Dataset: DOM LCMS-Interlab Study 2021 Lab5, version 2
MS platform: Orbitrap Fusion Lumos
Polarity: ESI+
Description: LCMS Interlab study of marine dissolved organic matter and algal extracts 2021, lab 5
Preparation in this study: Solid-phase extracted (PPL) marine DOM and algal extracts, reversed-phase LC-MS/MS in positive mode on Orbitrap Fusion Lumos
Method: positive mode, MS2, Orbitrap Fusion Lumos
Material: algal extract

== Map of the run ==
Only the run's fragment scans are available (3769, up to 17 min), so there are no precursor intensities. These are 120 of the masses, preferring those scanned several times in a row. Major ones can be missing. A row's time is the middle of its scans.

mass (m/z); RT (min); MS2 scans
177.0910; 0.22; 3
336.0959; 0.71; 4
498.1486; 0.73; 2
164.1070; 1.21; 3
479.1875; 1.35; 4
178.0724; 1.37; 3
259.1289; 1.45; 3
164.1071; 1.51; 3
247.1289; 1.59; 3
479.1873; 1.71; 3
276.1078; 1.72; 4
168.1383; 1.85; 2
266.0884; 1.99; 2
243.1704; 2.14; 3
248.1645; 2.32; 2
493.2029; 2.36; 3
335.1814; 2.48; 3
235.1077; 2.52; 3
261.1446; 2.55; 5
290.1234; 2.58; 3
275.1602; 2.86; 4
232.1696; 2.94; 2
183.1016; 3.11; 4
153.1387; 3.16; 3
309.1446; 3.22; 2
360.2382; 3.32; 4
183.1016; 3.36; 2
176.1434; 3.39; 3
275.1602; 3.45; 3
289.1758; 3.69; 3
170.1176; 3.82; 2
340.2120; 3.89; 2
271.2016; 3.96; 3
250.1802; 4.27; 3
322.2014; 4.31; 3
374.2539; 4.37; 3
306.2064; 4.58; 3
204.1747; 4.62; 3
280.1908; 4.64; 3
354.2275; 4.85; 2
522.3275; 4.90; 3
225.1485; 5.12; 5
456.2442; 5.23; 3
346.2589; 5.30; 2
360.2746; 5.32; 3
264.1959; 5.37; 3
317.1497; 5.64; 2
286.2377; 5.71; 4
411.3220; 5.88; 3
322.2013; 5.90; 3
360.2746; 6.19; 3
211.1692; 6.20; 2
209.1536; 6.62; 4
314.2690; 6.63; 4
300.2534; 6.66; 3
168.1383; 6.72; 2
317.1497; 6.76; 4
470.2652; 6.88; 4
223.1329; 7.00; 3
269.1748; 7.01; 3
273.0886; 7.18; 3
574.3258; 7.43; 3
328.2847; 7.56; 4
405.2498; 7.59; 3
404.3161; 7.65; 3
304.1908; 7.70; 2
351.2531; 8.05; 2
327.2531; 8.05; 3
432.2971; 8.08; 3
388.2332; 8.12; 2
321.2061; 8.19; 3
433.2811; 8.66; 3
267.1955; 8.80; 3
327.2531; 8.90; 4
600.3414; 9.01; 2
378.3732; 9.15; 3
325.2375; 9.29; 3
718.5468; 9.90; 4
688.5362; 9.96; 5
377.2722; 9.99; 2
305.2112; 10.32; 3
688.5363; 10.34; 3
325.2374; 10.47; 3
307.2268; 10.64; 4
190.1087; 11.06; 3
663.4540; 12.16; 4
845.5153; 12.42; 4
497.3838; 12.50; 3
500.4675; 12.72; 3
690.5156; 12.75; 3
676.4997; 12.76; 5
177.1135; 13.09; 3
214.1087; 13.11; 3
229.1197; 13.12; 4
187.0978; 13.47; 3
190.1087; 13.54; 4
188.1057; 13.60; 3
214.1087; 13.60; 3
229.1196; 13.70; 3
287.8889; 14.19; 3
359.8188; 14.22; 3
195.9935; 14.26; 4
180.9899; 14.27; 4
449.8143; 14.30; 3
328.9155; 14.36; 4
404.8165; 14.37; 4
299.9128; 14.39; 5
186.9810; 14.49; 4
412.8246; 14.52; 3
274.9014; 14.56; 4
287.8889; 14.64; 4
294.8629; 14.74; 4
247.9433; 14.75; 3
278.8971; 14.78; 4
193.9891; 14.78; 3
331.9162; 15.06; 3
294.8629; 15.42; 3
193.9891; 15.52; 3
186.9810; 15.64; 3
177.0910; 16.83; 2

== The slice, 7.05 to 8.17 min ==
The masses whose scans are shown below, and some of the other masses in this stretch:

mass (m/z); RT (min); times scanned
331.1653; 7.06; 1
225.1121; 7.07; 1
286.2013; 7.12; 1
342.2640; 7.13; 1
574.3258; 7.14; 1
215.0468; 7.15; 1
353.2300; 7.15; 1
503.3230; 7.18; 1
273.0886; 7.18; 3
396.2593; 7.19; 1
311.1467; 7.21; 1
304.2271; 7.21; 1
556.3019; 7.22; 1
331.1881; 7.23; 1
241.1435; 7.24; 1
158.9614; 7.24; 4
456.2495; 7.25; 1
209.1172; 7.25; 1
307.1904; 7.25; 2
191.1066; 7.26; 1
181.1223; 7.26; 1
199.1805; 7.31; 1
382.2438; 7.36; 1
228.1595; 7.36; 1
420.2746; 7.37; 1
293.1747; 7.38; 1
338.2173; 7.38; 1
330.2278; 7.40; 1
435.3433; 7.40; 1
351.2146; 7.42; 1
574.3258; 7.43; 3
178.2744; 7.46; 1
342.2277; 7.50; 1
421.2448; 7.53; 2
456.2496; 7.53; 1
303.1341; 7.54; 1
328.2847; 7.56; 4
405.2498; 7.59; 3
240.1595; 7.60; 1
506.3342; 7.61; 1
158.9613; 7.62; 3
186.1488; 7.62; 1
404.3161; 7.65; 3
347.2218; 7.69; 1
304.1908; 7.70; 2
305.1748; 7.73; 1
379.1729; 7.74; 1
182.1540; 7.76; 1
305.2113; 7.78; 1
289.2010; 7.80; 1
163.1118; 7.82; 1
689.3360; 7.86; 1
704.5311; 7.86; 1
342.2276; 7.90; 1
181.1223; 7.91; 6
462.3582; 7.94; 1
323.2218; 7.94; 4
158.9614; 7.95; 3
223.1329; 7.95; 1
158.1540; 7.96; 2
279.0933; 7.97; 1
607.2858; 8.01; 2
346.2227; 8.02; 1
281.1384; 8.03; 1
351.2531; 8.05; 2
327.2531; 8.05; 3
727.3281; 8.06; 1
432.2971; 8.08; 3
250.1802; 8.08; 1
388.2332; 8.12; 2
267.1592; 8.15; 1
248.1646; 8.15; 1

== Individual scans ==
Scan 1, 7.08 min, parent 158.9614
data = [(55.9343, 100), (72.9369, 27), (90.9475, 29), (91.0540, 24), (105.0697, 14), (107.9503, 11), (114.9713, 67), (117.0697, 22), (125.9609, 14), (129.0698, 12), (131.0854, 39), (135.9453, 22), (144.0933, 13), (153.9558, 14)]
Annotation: Likely salt cluster ion. (p = 0.80)

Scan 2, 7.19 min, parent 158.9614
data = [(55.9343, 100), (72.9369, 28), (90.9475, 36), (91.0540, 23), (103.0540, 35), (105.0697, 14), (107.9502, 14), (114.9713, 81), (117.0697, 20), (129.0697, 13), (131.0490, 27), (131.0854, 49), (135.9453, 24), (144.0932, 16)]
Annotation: Likely salt cluster ion. (p = 0.80)

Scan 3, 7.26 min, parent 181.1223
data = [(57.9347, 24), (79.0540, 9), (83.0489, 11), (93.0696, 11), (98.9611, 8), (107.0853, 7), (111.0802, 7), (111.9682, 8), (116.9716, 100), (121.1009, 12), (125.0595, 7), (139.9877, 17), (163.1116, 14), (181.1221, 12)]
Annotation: Likely formula C11H16O2 ([M+H]+, ion C11H17O2+). Some main peaks are unassigned, so the spectrum may be mixed.

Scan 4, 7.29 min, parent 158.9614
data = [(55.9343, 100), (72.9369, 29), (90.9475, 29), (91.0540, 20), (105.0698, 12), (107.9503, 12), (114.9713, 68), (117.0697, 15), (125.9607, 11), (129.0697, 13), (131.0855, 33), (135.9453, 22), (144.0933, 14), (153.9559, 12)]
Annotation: Likely salt cluster ion. (p = 0.80)

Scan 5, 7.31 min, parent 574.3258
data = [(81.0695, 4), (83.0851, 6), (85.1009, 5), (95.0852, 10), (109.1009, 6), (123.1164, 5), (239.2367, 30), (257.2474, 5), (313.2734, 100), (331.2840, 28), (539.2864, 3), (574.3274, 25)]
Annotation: A weak lead: SQMG 16:0, C25H48O11S, [M+NH4]+. (p = 0.59).
Peak formulas, by exact mass: 83.0851 C6H11+; 85.1009 C6H13+; 95.0852 C7H11+; 109.1009 C8H13+; 123.1164 C9H15+; 239.2367 C16H31O+; 257.2474 C16H33O2+; 313.2734 C19H37O3+; 331.2840 C19H39O4+; 574.3274 C25H52NO11S+ (precursor)

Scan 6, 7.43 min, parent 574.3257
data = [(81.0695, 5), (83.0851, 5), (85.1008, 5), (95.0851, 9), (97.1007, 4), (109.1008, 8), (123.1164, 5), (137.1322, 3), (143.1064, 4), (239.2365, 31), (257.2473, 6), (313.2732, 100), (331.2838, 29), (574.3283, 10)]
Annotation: A weak lead: SQMG 16:0, C25H48O11S, [M+NH4]+. (p = 0.59).
Peak formulas, by exact mass: 81.0695 C6H9+; 83.0851 C6H11+; 85.1008 C6H13+; 95.0851 C7H11+; 97.1007 C7H13+; 109.1008 C8H13+; 123.1164 C9H15+; 239.2365 C16H31O+; 257.2473 C16H33O2+; 313.2732 C19H37O3+; 331.2838 C19H39O4+; 574.3283 C25H52NO11S+ (precursor)

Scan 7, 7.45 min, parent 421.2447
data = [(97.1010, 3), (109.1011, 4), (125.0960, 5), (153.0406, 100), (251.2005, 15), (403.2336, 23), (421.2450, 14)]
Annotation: Likely formula C21H32N4O5 ([M+H]+, ion C21H33N4O5+). (p = 0.86).
Peak formulas, by exact mass: 125.0960 C8H13O+; 153.0406 C5H5N4O2+; 251.2005 C16H27O2+; 403.2336 C21H31N4O4+; 421.2450 C21H33N4O5+ (precursor)

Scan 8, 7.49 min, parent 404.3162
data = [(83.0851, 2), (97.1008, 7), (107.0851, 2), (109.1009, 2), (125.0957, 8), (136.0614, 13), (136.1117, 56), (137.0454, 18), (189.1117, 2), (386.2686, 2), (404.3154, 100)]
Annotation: The ion is C25H42NO3+. This scan alone may not settle the call. (p = 0.94).
Peak formulas, by exact mass: 97.1008 C7H13+; 107.0851 C8H11+; 125.0957 C8H13O+; 136.1117 C9H14N+; 404.3154 C25H42NO3+ (precursor)

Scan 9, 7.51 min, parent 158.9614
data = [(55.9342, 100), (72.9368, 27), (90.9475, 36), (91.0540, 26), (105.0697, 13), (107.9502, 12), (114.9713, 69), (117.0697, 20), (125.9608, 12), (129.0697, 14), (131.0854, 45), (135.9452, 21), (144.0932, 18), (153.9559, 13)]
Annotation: Likely salt cluster ion. (p = 0.80)

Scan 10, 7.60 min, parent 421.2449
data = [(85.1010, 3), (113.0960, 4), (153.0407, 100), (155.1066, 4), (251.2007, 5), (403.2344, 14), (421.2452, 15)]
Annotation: Likely formula C21H32N4O5 ([M+H]+, ion C21H33N4O5+). (p = 0.86).
Peak formulas, by exact mass: 153.0407 C5H5N4O2+; 251.2007 C16H27O2+; 421.2452 C21H33N4O5+ (precursor)

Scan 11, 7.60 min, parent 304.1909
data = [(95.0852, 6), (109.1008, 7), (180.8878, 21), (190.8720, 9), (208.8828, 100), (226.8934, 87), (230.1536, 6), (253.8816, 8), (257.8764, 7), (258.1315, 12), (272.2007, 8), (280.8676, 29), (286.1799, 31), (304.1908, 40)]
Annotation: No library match. No confident formula. Neutral losses: H2O to 286.1799. Small ions: 109.1008 C8H13+, 95.0852 C7H11+.

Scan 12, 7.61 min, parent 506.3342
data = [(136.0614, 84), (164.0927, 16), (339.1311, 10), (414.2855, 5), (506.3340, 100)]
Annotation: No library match. No confident formula. Small ions: 164.0927 C7H10N5+, 136.0614 C5H6N5+. Commonly read as 136.0614 (protonated adenine), though other structures fit.

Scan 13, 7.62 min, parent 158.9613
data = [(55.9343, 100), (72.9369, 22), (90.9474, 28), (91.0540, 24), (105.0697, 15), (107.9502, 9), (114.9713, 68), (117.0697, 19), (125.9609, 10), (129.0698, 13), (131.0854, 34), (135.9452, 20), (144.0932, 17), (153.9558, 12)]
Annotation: Likely salt cluster ion. (p = 0.80)

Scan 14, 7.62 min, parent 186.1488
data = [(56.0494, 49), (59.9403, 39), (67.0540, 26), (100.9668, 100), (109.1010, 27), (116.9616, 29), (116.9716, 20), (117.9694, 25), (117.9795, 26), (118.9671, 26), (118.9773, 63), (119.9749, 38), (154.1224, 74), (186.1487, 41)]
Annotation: Likely formula C10H19NO2 ([M+H]+, ion C10H20NO2+). Some main peaks are unassigned, so the spectrum may be mixed.

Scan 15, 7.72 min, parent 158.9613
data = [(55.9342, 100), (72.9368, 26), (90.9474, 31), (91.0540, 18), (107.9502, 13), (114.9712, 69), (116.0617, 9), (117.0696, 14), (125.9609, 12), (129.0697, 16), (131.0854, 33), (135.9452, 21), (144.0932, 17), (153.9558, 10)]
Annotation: Likely salt cluster ion. (p = 0.80)

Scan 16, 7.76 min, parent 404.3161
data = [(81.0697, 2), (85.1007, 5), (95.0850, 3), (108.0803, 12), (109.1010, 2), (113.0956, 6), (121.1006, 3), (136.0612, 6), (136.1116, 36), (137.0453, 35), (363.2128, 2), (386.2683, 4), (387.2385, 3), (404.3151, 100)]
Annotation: The ion is C25H42NO3+. This scan alone may not settle the call. (p = 0.95).
Peak formulas, by exact mass: 81.0697 C6H9+; 85.1007 C6H13+; 95.0850 C7H11+; 108.0803 C7H10N+; 109.1010 C8H13+; 113.0956 C7H13O+; 121.1006 C9H13+; 136.1116 C9H14N+; 404.3151 C25H42NO3+ (precursor)

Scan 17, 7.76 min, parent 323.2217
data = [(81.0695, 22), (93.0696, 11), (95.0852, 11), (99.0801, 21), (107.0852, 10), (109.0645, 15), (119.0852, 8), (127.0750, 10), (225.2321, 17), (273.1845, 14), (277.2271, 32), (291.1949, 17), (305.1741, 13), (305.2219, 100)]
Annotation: Likely formula C19H30O4 ([M+H]+, ion C19H31O4+).

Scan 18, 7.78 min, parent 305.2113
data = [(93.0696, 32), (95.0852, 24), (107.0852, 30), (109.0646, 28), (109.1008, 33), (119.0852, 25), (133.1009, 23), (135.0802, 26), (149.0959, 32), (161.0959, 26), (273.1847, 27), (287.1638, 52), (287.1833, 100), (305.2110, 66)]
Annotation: The ion is C19H29O3+. (p = 1.00).
Peak formulas, by exact mass: 93.0696 C7H9+; 95.0852 C7H11+; 107.0852 C8H11+; 109.0646 C7H9O+; 109.1008 C8H13+; 119.0852 C9H11+; 133.1009 C10H13+; 135.0802 C9H11O+; 149.0959 C10H13O+; 161.0959 C11H13O+; 273.1847 C18H25O2+; 305.2110 C19H29O3+ (precursor)

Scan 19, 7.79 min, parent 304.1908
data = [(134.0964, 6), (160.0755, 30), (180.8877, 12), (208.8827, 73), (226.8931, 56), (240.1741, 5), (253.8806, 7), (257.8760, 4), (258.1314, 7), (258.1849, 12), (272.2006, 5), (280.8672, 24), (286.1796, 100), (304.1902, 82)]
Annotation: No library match. No confident formula. Neutral losses: H2O to 286.1796, CH2O2 to 258.1849. Small ions: 134.0964 C9H12N+.

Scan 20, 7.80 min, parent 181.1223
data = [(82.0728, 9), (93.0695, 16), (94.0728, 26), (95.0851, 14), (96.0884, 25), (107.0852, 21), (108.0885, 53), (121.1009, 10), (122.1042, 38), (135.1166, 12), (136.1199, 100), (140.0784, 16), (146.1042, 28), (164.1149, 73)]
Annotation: Likely formula C11H16O2 ([M+H]+, ion C11H17O2+). Some main peaks are unassigned, so the spectrum may be mixed.

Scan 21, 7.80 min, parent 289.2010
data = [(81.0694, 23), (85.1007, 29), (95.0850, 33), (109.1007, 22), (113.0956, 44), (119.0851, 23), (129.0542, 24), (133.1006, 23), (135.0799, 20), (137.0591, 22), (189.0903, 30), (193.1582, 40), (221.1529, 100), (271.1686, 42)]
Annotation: Likely formula C15H28O5 ([M+H]+, ion C15H29O5+). (p = 0.79).
Peak formulas, by exact mass: 81.0694 C6H9+; 85.1007 C6H13+; 95.0850 C7H11+; 109.1007 C8H13+; 113.0956 C7H13O+; 119.0851 C9H11+; 129.0542 C6H9O3+; 133.1006 C10H13+; 135.0799 C9H11O+; 137.0591 C8H9O2+; 193.1582 C13H21O+; 221.1529 C14H21O2+

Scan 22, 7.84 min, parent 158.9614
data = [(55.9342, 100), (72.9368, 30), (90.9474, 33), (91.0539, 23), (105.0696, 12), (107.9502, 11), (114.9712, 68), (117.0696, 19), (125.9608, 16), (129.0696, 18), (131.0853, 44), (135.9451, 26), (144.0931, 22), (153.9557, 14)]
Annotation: Likely salt cluster ion. (p = 0.80)

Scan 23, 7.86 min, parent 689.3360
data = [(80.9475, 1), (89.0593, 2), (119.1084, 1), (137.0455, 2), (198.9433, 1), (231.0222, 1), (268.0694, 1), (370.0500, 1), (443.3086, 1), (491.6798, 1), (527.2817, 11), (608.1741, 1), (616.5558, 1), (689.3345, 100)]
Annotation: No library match. No confident formula. Neutral losses: C6H10O5 to 527.2817. Small ions: 137.0455 C5H5N4O+, 89.0593 C4H9O2+. Commonly read as 89.0593 (polyethylene glycol unit), though other structures fit.

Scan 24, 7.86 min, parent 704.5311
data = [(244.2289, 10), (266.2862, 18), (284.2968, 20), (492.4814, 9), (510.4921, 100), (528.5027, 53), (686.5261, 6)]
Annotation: Tentative composition C38H74NO10+. The call may need more than this one scan.

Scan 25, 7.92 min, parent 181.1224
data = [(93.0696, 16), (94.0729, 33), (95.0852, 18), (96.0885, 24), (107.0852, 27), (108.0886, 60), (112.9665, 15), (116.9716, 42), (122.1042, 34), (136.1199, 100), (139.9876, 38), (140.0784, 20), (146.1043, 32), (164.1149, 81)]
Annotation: Likely formula C11H16O2 ([M+H]+, ion C11H17O2+). Some main peaks are unassigned, so the spectrum may be mixed.

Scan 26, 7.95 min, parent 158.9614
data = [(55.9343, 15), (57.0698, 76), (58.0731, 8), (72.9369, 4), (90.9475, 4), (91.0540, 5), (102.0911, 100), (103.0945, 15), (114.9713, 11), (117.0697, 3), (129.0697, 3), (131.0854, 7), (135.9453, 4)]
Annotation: Likely salt cluster ion. This scan alone may not settle the call. (p = 0.95)

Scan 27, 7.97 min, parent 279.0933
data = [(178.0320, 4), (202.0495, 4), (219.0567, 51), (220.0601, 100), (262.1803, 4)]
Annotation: The ion is C18H16OP+. Some main peaks are unassigned, so the spectrum may be mixed.

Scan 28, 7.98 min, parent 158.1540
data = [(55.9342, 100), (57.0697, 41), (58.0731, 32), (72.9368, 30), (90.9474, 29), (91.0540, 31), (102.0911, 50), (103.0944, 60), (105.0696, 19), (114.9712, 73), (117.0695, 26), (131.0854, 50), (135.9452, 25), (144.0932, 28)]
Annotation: Tentative composition C9H20NO+. Some main peaks are unassigned, so the spectrum may be mixed.

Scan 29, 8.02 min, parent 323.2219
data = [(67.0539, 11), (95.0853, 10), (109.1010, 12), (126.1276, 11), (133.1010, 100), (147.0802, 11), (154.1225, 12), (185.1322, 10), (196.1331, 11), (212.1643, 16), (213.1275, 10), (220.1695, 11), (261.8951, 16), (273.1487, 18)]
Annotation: Tentative composition C19H31O4+. (p = 0.65).
Peak formulas, by exact mass: 67.0539 C5H7+; 95.0853 C7H11+; 109.1010 C8H13+; 133.1010 C10H13+; 147.0802 C10H11O+

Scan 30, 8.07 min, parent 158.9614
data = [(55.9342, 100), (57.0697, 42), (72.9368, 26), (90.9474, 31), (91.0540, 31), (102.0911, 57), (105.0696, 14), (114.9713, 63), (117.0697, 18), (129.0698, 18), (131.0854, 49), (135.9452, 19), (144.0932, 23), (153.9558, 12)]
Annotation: Likely salt cluster ion. (p = 0.97)

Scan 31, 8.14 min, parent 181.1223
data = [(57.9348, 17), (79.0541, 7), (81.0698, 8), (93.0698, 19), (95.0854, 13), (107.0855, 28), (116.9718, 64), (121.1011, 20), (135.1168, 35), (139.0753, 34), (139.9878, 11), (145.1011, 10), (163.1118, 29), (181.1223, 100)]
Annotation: Likely Dihydroactinidiolide, CC1(C)CCCC2(C)OC(=O)C=C12 (C11H16O2, [M+H]+). (p = 0.87).
Chance of each structure for C11H16O2 [M+H]+: Dihydroactinidiolide, CC1(C)CCCC2(C)OC(=O)C=C12: 87%; none of these: 13%
Peak formulas, by exact mass: 79.0541 C6H7+; 81.0698 C6H9+; 93.0698 C7H9+; 95.0854 C7H11+; 107.0855 C8H11+; 121.1011 C9H13+; 135.1168 C10H15+; 139.0753 C8H11O2+; 145.1011 C11H13+; 163.1118 C11H15O+; 181.1223 C11H17O2+ (precursor)

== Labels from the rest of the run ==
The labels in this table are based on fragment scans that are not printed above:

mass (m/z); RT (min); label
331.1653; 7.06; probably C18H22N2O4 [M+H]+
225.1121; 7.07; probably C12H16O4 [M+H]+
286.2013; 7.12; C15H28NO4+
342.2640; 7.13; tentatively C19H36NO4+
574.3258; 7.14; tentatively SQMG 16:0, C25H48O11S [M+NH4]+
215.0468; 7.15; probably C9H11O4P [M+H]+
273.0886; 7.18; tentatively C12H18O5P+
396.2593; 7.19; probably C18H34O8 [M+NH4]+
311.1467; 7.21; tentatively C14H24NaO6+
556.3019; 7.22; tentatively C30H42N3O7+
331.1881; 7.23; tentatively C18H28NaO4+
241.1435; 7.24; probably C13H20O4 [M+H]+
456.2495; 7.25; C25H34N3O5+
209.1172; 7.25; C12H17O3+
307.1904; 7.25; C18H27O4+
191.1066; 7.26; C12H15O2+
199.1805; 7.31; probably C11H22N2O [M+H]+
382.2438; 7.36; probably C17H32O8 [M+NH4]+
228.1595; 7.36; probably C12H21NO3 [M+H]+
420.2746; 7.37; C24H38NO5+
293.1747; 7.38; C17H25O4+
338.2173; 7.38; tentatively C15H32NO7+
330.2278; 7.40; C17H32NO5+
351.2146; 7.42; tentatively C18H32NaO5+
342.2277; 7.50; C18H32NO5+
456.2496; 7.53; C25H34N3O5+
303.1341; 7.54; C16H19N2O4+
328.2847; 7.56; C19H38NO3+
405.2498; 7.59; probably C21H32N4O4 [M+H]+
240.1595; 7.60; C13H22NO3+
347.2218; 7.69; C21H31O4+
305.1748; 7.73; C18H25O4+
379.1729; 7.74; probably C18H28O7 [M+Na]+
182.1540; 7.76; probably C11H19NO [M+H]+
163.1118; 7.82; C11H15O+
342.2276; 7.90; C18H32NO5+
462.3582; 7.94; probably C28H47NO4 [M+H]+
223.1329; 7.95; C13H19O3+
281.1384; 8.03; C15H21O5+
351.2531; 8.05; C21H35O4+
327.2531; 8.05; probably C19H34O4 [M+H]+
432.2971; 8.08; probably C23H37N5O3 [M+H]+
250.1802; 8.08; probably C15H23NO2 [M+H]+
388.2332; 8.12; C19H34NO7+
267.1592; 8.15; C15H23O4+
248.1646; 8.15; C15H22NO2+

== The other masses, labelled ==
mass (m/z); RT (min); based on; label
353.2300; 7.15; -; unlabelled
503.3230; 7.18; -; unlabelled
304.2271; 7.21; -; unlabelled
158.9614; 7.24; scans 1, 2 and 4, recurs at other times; probably a salt cluster ion (perhaps background, or a peak's tail)
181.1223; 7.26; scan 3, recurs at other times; probably C11H16O2 [M+H]+ (the spectrum may be mixed) (perhaps background, or a peak's tail)
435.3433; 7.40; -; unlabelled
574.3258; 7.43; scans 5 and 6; tentatively SQMG 16:0, C25H48O11S [M+NH4]+
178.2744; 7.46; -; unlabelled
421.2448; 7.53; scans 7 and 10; probably C21H32N4O5 [M+H]+
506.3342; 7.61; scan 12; unlabelled
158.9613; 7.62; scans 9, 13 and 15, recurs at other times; probably a salt cluster ion (perhaps background, or a peak's tail)
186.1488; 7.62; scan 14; probably C10H19NO2 [M+H]+ (the spectrum may be mixed)
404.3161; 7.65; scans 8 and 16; probably C25H42NO3+
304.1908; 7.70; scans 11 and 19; unlabelled
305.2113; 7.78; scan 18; C19H29O3+
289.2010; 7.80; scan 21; probably C15H28O5 [M+H]+
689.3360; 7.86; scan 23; unlabelled
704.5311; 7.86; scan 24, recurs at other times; tentatively C38H74NO10+ (perhaps background, or a peak's tail)
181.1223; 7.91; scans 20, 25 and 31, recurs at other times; likely Dihydroactinidiolide, C11H16O2 [M+H]+ (perhaps background, or a peak's tail)
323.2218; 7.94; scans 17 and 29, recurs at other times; probably C19H30O4 [M+H]+ (perhaps background, or a peak's tail)
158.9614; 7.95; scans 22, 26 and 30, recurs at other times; probably a salt cluster ion (perhaps background, or a peak's tail)
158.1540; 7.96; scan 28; tentatively C9H20NO+ (the spectrum may be mixed)
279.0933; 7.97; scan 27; probably C18H16OP+ (the spectrum may be mixed)
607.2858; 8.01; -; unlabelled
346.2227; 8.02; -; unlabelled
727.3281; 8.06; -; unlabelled